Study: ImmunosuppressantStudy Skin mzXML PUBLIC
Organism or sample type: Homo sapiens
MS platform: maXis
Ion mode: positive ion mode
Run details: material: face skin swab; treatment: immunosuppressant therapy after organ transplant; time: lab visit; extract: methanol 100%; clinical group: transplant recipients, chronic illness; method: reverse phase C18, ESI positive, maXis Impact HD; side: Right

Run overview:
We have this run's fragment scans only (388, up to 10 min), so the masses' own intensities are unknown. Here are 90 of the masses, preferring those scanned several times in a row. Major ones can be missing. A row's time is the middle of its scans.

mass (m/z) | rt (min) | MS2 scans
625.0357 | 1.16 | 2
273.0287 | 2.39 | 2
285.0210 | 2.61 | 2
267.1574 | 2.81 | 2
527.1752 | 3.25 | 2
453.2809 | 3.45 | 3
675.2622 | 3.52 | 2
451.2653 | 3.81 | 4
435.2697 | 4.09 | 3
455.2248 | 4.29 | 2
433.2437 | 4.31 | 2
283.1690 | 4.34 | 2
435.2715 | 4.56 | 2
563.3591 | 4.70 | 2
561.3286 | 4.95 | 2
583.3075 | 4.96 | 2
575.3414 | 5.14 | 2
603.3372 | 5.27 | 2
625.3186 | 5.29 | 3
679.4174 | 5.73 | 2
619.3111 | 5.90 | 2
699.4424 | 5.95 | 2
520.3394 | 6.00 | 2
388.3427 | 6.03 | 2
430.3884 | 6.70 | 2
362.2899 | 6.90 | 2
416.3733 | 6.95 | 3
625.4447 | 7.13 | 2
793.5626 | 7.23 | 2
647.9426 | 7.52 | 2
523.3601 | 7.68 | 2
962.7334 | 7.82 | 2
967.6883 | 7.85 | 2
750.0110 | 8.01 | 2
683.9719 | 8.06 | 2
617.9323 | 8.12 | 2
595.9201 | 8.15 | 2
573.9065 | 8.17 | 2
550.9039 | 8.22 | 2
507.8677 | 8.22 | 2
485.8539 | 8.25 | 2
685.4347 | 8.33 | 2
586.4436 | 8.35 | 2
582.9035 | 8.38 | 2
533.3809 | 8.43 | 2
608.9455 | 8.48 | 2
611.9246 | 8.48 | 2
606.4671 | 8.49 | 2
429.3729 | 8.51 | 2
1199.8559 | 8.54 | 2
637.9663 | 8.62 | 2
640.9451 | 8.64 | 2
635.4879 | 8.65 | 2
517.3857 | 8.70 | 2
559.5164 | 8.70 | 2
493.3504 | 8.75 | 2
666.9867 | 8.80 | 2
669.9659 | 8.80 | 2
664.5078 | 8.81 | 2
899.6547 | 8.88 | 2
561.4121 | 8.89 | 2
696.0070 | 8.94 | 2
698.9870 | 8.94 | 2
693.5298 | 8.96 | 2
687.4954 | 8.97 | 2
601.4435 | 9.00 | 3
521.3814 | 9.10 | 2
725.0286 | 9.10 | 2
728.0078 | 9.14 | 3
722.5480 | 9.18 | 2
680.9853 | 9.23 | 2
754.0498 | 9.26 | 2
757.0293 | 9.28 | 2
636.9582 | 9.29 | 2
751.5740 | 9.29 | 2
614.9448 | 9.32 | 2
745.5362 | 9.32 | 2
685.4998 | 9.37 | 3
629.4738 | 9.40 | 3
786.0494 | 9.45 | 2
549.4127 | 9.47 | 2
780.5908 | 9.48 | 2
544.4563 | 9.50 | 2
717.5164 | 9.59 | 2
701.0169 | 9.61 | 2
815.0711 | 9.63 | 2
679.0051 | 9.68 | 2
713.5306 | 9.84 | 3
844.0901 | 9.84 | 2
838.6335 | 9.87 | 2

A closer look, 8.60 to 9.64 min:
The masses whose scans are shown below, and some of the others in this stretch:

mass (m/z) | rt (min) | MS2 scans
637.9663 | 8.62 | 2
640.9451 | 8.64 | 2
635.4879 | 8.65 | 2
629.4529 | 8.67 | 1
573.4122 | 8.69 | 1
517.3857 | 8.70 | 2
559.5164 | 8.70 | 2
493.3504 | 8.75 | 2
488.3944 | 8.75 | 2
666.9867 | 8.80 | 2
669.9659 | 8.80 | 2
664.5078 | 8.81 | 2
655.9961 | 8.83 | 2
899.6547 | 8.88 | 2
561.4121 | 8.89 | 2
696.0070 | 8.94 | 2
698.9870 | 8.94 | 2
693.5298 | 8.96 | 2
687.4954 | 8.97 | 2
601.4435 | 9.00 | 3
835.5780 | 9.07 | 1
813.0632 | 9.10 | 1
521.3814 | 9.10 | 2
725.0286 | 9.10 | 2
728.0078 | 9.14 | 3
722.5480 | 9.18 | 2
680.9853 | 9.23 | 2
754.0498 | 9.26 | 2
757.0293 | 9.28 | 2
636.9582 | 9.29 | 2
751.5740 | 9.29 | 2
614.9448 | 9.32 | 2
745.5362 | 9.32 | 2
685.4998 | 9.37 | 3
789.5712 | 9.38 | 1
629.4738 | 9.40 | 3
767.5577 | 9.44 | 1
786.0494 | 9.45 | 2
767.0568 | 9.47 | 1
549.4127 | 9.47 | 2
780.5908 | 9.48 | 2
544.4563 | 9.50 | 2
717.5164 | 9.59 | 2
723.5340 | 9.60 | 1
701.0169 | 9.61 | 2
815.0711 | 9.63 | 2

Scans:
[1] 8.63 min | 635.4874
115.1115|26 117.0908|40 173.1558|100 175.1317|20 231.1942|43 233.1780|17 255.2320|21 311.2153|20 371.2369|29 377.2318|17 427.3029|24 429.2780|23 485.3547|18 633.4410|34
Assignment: Tentative composition C38H67O7+. A better scan would help confirm this.

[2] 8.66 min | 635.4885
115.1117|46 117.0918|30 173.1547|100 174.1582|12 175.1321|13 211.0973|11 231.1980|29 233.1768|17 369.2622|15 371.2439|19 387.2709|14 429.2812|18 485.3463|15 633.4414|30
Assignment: Tentative composition C38H67O7+. A better scan would help confirm this.
Assigned peaks: 485.3463 C27H49O7+ (loss of C11H18) | 371.2439 C20H35O6+ | 369.2622 C21H37O5+ | 211.0973 C11H15O4+ | 175.1321 C9H19O3+ | 173.1547 C10H21O2+ | 117.0918 C6H13O2+ | 115.1117 C7H15O+

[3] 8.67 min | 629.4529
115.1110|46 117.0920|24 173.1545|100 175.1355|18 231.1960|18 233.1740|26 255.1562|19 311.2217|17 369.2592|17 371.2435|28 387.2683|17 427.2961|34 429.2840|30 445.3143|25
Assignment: By mass alone: 173.1545 C10H21O2+, 117.0920 C6H13O2+.

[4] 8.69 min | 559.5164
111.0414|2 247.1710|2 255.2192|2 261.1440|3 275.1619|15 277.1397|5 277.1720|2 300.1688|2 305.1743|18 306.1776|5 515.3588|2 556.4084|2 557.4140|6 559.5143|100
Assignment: The ion is C34H68N2NaO2+. Another ion of the same compound would help confirm this.

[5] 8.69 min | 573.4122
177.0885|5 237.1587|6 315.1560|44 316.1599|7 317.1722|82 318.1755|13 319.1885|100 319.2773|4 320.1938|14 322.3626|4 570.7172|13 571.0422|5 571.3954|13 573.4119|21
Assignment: C33H58NaO6+; most likely C33H58O6 as [M+Na]+. No structure assigned. A better scan would help confirm this.
Assigned peaks: 573.4119 C33H58NaO6+ (precursor) | 317.1722 C17H26NaO4+ | 315.1560 C17H24NaO4+ | 177.0885 C9H14NaO2+

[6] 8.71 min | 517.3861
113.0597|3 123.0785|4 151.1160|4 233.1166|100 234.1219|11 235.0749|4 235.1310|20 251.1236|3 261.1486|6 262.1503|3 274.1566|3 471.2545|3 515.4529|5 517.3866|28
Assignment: C30H54NaO5+; most likely C30H54O5 as [M+Na]+. No structure assigned.
Assigned peaks: 517.3866 C30H54NaO5+ (precursor) | 261.1486 C16H21O3+ | 235.1310 C12H20NaO3+ | 233.1166 C14H17O3+

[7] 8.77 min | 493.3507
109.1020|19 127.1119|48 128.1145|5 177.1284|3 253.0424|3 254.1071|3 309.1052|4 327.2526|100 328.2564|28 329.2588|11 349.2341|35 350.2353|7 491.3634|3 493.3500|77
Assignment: Tentative composition C27H50NaO6+.
Assigned peaks: 493.3500 C27H50NaO6+ (precursor) | 349.2341 C19H34NaO4+ (loss of C8H16O2) | 127.1119 C8H15O+ | 109.1020 C8H13+

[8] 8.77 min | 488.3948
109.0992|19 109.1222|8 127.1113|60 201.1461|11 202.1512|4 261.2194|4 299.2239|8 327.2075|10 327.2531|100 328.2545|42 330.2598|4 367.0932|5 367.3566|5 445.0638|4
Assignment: Tentative composition C27H54NO6+.
Assigned peaks: 367.3566 C24H47O2+ (loss of C3H7NO4) | 327.2531 C19H35O4+ (loss of C8H19NO2) | 127.1113 C8H15O+

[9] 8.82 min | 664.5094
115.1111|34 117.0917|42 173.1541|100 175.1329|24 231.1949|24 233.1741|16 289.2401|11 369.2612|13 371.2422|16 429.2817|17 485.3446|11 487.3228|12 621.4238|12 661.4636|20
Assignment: By mass alone: 173.1541 C10H21O2+, 117.0917 C6H13O2+.

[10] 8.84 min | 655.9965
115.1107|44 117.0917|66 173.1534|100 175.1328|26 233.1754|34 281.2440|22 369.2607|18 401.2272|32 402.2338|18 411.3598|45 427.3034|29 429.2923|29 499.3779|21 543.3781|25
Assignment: By mass alone: 117.0917 C6H13O2+.

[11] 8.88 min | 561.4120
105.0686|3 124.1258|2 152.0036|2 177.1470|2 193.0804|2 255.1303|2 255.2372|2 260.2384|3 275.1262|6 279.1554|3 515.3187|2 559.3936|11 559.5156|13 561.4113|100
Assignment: Tentative composition C32H58NaO6+. Another ion of the same compound would help confirm this.

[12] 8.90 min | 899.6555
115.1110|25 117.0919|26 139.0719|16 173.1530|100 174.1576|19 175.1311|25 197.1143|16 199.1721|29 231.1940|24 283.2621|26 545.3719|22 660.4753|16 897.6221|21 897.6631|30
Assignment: By mass alone: 117.0919 C6H13O2+.

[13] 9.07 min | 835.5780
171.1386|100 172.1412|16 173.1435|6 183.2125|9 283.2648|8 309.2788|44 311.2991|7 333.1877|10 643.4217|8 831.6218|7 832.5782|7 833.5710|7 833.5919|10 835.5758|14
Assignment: By mass alone: 171.1386 C10H19O2+.

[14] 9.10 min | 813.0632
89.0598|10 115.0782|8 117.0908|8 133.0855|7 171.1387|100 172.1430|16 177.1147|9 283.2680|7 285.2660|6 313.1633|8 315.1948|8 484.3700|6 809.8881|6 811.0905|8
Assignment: By mass alone: 171.1387 C10H19O2+, 89.0598 C4H9O2+.

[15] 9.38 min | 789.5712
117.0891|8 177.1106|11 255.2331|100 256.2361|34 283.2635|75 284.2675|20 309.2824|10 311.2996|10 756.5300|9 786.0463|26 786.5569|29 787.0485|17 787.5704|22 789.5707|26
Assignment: Unassigned.

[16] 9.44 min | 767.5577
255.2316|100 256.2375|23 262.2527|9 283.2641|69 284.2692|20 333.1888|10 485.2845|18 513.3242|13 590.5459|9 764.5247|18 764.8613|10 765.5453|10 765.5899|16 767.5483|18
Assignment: Not annotated.

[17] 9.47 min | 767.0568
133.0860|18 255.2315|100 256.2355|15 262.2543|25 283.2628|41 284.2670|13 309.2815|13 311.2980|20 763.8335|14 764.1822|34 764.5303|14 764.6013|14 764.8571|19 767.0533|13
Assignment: No confident match or formula.

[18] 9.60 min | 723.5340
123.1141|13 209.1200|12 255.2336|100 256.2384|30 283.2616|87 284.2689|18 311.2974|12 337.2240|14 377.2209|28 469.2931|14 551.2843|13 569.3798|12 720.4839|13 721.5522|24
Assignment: Unknown.

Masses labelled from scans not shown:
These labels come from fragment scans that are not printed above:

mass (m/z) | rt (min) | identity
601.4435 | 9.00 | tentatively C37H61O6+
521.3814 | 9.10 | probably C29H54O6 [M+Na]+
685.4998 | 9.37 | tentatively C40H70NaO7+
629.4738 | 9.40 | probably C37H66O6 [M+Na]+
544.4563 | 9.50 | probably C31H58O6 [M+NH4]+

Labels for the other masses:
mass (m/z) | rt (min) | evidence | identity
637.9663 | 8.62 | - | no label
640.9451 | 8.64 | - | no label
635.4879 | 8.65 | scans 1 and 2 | tentatively C38H67O7+
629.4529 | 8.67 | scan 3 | no label
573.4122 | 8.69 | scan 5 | probably C33H58O6 [M+Na]+
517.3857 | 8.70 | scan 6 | probably C30H54O5 [M+Na]+
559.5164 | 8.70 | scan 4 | probably C34H68N2NaO2+
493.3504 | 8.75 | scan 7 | tentatively C27H50NaO6+
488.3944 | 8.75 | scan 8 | tentatively C27H54NO6+
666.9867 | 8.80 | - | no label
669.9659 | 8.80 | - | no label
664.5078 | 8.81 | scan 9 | no label
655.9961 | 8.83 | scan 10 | no label
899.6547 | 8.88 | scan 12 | no label
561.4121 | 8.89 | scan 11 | tentatively C32H58NaO6+
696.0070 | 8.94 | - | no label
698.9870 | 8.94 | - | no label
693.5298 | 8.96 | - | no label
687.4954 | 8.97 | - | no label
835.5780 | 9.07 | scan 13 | no label
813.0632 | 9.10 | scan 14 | no label
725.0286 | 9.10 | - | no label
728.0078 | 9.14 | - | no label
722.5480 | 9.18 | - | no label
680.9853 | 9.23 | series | probably an ethoxylated polymer, one of a series 44.026 Da apart in neutral mass
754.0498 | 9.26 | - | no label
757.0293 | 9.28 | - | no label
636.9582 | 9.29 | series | probably an ethoxylated polymer, one of a series 44.026 Da apart in neutral mass
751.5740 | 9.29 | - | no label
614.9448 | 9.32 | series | probably an ethoxylated polymer, one of a series 44.026 Da apart in neutral mass
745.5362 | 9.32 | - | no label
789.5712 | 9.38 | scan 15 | no label
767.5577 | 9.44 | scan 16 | no label
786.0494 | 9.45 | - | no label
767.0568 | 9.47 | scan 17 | no label
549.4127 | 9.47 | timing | probably [M+Na]+ of the molecule that gives 544.4563 (C31H58O6)
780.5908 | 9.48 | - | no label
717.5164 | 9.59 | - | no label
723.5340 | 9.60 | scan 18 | no label
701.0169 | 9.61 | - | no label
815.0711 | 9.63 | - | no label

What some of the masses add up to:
- At 9.50 min, 2 masses probably come from one molecule, C31H58O6: 544.4563 [M+NH4]+ and 549.4127 [M+Na]+.